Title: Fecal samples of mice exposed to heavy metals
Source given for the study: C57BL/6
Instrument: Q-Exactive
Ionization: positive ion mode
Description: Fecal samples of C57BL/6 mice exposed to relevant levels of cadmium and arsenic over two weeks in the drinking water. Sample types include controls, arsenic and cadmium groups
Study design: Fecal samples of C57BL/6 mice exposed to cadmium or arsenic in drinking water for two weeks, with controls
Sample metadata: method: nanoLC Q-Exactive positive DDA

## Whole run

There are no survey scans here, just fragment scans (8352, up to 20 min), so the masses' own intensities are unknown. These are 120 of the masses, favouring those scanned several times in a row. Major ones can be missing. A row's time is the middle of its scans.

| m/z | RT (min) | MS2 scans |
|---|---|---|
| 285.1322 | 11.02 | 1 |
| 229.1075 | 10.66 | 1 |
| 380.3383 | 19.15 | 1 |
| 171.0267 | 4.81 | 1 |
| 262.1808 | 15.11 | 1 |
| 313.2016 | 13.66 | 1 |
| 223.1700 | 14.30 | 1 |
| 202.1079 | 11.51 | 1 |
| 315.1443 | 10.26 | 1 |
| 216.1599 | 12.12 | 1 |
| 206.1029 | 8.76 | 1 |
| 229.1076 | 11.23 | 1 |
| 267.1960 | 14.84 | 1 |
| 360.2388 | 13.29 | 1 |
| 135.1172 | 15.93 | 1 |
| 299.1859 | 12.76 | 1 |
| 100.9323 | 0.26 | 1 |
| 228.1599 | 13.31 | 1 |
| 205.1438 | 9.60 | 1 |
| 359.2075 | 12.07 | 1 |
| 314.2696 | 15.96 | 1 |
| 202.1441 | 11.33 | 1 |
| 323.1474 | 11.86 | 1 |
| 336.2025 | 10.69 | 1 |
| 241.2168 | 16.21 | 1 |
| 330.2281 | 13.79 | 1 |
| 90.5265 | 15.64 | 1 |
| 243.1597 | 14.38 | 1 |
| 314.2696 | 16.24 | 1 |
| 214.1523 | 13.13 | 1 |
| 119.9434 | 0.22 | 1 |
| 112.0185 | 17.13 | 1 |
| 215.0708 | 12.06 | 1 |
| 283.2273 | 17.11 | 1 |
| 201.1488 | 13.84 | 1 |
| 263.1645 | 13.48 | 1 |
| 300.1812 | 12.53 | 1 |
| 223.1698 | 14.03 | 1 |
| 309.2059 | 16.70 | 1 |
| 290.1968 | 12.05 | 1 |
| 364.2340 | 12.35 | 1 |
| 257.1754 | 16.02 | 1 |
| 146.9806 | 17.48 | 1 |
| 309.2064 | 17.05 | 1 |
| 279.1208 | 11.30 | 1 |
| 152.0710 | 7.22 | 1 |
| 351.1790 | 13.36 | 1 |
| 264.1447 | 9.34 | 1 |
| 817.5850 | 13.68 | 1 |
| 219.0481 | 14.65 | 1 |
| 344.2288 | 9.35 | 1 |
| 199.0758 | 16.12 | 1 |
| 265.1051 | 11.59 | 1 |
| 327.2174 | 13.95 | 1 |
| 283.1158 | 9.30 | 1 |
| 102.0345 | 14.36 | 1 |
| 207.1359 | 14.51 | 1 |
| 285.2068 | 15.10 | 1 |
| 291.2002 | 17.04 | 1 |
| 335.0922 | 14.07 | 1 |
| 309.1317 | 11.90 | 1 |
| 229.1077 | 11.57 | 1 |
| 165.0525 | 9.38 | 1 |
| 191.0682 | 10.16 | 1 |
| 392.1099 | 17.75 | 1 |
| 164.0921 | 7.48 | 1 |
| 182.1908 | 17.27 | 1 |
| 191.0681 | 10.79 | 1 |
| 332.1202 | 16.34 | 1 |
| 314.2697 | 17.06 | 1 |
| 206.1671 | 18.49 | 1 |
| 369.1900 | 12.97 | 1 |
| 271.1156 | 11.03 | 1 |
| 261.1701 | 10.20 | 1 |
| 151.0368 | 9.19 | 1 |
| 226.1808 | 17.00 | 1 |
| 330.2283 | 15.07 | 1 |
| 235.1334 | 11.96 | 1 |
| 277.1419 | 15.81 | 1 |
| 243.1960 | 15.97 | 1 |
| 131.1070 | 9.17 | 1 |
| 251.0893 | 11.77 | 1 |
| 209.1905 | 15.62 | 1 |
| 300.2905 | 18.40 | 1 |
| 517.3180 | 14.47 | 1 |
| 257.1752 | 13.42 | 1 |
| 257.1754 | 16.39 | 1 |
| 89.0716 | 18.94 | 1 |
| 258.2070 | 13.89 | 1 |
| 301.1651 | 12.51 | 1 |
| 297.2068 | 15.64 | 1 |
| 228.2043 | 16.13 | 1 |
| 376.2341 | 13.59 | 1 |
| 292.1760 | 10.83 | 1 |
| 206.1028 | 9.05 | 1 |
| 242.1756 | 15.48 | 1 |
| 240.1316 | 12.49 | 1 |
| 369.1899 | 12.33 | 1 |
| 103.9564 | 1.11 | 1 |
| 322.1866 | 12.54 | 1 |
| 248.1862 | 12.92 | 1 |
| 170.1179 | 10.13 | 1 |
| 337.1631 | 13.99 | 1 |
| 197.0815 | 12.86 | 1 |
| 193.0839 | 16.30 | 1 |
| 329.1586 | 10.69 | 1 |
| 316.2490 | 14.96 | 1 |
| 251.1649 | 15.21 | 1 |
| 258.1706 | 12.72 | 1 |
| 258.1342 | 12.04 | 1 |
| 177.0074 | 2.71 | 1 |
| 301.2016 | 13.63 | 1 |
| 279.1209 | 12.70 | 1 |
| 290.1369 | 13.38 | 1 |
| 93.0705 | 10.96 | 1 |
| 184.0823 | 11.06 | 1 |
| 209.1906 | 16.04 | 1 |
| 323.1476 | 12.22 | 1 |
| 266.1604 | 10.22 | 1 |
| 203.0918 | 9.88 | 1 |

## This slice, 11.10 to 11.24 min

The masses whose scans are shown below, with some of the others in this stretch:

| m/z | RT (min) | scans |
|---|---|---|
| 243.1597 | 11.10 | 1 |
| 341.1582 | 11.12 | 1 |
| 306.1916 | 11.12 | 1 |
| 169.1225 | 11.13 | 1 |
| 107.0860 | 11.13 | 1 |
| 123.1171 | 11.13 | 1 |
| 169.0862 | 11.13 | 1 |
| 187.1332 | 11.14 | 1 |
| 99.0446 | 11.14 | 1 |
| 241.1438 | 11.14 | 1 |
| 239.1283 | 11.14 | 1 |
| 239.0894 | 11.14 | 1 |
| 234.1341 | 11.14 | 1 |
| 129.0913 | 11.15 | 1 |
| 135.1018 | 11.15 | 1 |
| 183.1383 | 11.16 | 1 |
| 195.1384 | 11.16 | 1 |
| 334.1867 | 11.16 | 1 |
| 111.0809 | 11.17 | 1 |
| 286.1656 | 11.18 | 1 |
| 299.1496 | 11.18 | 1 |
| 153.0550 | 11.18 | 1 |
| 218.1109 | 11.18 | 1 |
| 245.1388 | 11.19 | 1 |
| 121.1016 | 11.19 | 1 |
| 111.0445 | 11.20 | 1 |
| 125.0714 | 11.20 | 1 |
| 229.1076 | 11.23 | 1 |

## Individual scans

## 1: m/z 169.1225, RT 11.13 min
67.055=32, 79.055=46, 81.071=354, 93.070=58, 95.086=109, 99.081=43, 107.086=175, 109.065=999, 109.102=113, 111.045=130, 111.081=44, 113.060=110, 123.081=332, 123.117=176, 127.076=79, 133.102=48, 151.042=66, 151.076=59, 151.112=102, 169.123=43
Fragment formulas: 123.117 C9H15+, 109.065 C7H9O+, 107.086 C8H11+, 81.071 C6H9+. The ion is C10H17O2+. (p = 1.00)

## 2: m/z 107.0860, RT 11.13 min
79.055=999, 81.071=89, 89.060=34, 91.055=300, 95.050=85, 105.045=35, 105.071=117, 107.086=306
Peaks explained: 91.055 C7H7+, 81.071 C6H9+, 79.055 C6H7+. Ion formula probably C8H11+. (p = 0.82)

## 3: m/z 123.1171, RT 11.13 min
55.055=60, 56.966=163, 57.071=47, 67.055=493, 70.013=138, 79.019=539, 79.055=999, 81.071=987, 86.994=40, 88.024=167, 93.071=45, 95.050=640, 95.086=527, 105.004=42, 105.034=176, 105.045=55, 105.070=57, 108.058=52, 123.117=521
Mass differences fit C2H4 to 95.086, C3H6 to 81.071, C4H8 to 67.055. The ion is C9H15+. A better scan would help confirm this. (p = 0.98)

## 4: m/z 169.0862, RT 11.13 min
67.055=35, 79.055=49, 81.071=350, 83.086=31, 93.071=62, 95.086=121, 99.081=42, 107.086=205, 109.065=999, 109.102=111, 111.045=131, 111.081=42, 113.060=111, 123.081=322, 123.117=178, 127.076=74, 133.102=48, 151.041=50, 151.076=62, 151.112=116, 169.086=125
Fragments: 109.065 C7H9O+, 107.086 C8H11+, 81.071 C6H9+. The ion is C9H13O3+. (p = 0.99)

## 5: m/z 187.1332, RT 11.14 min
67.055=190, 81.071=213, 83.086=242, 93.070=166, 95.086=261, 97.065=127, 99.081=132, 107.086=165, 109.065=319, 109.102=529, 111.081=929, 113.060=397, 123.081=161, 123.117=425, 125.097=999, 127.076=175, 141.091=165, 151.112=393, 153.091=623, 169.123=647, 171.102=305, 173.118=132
Assigned ions: 169.123 C10H17O2+, 125.097 C8H13O+, 111.081 C7H11O+. The ion is C10H19O3+. (p = 1.00)

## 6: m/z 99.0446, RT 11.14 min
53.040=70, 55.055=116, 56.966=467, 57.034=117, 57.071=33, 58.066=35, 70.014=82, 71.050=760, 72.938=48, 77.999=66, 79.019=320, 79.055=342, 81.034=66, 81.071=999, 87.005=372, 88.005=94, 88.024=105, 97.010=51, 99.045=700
Mass differences fit CO to 71.050, C2H2O to 57.034, CO2 to 55.055. Fragments: 81.034 C5H5O+, 71.050 C4H7O+, 57.034 C3H5O+, 55.055 C4H7+, 53.040 C4H5+. Ion formula probably C5H7O2+.

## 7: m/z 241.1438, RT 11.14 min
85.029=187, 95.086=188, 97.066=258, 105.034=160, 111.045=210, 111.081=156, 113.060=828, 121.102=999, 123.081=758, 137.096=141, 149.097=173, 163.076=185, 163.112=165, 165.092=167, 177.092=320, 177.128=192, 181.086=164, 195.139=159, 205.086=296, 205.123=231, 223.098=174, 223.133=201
Fragments: 177.092 C11H13O2+, 121.102 C9H13+, 113.060 C6H9O2+, 97.066 C6H9O+. Likely formula C13H20O4 ([M+H]+, ion C13H21O4+). (p = 0.88)

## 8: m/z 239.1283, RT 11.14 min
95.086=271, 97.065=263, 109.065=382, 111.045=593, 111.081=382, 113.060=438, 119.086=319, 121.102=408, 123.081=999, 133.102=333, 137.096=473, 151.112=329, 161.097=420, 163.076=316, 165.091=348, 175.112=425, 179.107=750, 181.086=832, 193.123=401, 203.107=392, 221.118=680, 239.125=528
Fragment formulas: 221.118 C13H17O3+, 181.086 C10H13O3+, 179.107 C11H15O2+. The ion is C13H19O4+. (p = 1.00)

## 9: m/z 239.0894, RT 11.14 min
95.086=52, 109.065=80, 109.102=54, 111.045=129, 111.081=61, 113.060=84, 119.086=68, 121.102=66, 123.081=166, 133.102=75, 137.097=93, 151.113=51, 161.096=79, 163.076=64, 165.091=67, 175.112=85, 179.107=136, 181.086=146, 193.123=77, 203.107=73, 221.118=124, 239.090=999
The ion is C10H16NaO5+. Another ion of the same compound would help confirm this. (p = 0.98)

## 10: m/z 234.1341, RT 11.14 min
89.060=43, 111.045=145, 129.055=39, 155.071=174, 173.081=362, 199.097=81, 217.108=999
Peaks explained: 217.108 C10H17O5+, 173.081 C8H13O4+, 155.071 C8H11O3+, 111.045 C6H7O2+. The ion is C10H20NO5+. (p = 1.00)

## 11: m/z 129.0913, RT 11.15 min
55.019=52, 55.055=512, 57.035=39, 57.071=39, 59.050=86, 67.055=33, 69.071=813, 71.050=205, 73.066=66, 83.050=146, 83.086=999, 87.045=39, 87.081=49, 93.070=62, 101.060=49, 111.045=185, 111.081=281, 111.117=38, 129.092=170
Peaks explained: 83.086 C6H11+, 69.071 C5H9+. Likely formula C7H12O2 ([M+H]+, ion C7H13O2+). (p = 0.90)

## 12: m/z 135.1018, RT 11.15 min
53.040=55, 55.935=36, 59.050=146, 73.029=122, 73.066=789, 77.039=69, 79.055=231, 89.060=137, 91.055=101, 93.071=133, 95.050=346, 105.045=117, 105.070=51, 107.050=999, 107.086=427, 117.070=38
Mass differences fit C2H6O to 89.060. Fragments: 89.060 C4H9O2+, 73.066 C4H9O+, 59.050 C3H7O+. The ion is C6H15O3+.

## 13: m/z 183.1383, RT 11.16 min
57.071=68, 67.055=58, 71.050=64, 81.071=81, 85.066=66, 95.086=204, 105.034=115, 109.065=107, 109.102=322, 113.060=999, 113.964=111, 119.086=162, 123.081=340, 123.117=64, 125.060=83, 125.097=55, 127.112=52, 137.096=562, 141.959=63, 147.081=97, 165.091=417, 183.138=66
Assigned ions: 137.096 C9H13O+, 113.060 C6H9O2+, 109.102 C8H13+. The ion is C11H19O2+. (p = 1.00)

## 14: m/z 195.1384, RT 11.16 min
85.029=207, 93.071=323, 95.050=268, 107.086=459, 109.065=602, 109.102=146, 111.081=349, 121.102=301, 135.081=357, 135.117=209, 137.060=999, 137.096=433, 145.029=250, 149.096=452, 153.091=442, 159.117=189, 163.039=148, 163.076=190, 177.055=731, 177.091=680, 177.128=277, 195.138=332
Assigned ions: 153.091 C9H13O2+, 149.096 C10H13O+, 137.096 C9H13O+, 137.060 C8H9O2+, 109.065 C7H9O+, 107.086 C8H11+. The ion is C12H19O2+. (p = 1.00)

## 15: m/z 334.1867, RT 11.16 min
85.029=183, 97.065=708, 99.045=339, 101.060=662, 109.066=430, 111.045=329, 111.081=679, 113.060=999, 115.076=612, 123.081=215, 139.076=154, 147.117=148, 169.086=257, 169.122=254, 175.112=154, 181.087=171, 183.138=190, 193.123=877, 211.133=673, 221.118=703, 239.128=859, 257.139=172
Fragment formulas: 239.128 C13H19O4+, 193.123 C12H17O2+, 113.060 C6H9O2+, 97.065 C6H9O+. Likely formula C15H24O7 ([M+NH4]+, ion C15H28NO7+). (p = 0.98)

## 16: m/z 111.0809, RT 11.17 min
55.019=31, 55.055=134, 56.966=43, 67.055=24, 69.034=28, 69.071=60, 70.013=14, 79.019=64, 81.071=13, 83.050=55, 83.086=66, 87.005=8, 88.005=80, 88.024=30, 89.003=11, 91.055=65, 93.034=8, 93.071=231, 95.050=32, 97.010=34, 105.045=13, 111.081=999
Fragment formulas: 95.050 C6H7O+, 93.071 C7H9+, 83.086 C6H11+, 83.050 C5H7O+, 69.071 C5H9+, 55.055 C4H7+. The ion is C7H11O+. (p = 0.97)

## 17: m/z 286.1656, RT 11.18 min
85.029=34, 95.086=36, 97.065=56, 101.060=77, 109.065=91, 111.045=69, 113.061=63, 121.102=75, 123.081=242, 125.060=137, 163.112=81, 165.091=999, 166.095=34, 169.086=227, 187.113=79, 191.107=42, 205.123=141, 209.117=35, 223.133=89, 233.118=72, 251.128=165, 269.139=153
Assigned product ions: 251.128 C14H19O4+, 169.086 C9H13O3+, 165.091 C10H13O2+. Likely formula C14H20O5 ([M+NH4]+, ion C14H24NO5+). (p = 0.97)

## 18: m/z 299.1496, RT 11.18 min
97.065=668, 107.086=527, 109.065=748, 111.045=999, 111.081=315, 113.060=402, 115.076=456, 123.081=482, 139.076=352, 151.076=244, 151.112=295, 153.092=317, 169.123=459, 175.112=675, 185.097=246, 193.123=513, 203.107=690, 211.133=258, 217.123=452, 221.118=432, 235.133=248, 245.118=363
Mass differences fit 3 H2O to 245.118, CH2O2 + H2O to 235.133, C6H10O4 to 153.092. Fragment formulas: 203.107 C13H15O2+, 175.112 C12H15O+, 111.045 C6H7O2+, 109.065 C7H9O+. Likely formula C15H22O6 ([M+H]+, ion C15H23O6+). (p = 0.88)

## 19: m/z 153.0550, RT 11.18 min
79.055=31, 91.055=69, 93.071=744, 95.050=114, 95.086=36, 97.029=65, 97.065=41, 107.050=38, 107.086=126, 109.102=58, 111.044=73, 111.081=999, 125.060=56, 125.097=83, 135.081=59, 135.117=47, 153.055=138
Peaks explained: 111.044 C6H7O2+, 95.050 C6H7O+, 91.055 C7H7+. The ion is C8H9O3+.

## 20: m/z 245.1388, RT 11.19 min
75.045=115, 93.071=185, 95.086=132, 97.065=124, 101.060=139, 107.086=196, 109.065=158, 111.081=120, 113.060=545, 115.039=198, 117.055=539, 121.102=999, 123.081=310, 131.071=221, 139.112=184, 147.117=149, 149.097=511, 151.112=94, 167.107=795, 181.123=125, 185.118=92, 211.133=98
Assigned product ions: 167.107 C10H15O2+, 149.097 C10H13O+, 131.071 C6H11O3+, 121.102 C9H13+, 117.055 C5H9O3+, 113.060 C6H9O2+. Likely formula C12H20O5 ([M+H]+, ion C12H21O5+). (p = 0.84)

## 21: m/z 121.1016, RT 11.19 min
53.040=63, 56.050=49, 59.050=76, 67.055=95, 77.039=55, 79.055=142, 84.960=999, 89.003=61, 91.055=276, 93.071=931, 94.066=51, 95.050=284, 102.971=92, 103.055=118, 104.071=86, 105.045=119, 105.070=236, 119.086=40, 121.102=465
Mass differences fit C2H4 to 93.071, C3H6 to 79.055. Assigned ions: 105.070 C8H9+, 93.071 C7H9+, 91.055 C7H7+. The ion is C9H13+. (p = 1.00).
Chance of each structure for C9H14O [M+H-H2O]+: 2-methylocta-3,5,7-trien-2-ol, C=CC=CC=CC(C)(C)O 6%; nona-3,5,7-trien-2-ol, CC=CC=CC=CC(C)O 6%; 2,6-dimethylhept-5-en-3-yn-2-ol, CC(C)=CC#CC(C)(C)O 4%; other 84%

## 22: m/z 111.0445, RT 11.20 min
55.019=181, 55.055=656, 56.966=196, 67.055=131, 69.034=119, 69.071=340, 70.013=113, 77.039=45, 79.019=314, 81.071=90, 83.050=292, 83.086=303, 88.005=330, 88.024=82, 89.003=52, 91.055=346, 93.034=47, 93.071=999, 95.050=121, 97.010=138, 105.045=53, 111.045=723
Mass differences fit CO to 83.050, CH4O to 79.019, C2H2O to 69.034, CO2 to 67.055. Fragment formulas: 83.050 C5H7O+, 79.019 C5H3O+, 69.034 C4H5O+, 67.055 C5H7+, 55.055 C4H7+, 55.019 C3H3O+. Likely formula C6H6O2 ([M+H]+, ion C6H7O2+).

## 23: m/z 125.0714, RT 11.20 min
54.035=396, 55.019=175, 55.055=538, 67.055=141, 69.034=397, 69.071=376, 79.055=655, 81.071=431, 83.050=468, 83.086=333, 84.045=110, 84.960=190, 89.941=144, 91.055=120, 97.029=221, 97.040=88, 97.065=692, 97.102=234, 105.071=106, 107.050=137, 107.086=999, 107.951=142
Assigned ions: 83.050 C5H7O+, 69.034 C4H5O+, 55.055 C4H7+, 54.035 C3H4N+. Likely formula C6H8N2O ([M+H]+, ion C6H9N2O+).

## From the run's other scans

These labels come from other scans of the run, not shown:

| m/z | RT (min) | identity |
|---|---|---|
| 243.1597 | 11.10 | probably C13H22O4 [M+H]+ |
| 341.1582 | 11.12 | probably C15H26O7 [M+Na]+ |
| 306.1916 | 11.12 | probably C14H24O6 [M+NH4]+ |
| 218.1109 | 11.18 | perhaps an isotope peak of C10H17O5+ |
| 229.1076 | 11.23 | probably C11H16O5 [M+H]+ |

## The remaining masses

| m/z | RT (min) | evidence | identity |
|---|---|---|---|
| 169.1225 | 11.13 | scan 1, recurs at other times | C10H17O2+ (perhaps background, or a peak's tail) |
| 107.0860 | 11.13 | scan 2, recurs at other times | tentatively C8H11+ (perhaps background, or a peak's tail) |
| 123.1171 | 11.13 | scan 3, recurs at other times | probably C9H15+ (perhaps background, or a peak's tail) |
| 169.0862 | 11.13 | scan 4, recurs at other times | C9H13O3+ (perhaps background, or a peak's tail) |
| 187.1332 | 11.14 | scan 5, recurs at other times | C10H19O3+ (perhaps background, or a peak's tail) |
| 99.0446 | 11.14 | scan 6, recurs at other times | tentatively C5H7O2+ (perhaps background, or a peak's tail) |
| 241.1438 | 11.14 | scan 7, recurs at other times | probably C13H20O4 [M+H]+ (perhaps background, or a peak's tail) |
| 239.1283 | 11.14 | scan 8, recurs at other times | C13H19O4+ (perhaps background, or a peak's tail) |
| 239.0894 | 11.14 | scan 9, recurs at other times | probably C10H16NaO5+ (perhaps background, or a peak's tail) |
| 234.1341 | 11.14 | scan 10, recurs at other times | C10H20NO5+ (perhaps background, or a peak's tail) |
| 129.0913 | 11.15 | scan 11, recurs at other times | probably C7H12O2 [M+H]+ (perhaps background, or a peak's tail) |
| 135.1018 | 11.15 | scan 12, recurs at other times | probably C6H15O3+ (perhaps background, or a peak's tail) |
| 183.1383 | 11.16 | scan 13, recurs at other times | C11H19O2+ (perhaps background, or a peak's tail) |
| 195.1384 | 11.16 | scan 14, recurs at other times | C12H19O2+ (perhaps background, or a peak's tail) |
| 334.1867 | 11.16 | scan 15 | probably C15H24O7 [M+NH4]+ |
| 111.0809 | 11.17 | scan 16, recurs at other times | C7H11O+ (perhaps background, or a peak's tail) |
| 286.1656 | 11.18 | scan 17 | probably C14H20O5 [M+NH4]+ |
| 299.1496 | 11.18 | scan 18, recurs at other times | probably C15H22O6 [M+H]+ (perhaps background, or a peak's tail) |
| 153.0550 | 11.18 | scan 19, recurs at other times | probably C8H9O3+ (perhaps background, or a peak's tail) |
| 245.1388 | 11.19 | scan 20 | probably C12H20O5 [M+H]+ |
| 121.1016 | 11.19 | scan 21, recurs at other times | C9H13+ (perhaps background, or a peak's tail) |
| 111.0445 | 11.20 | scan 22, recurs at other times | probably C6H6O2 [M+H]+ (perhaps background, or a peak's tail) |
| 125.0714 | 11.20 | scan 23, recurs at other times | probably C6H8N2O [M+H]+ (perhaps background, or a peak's tail) |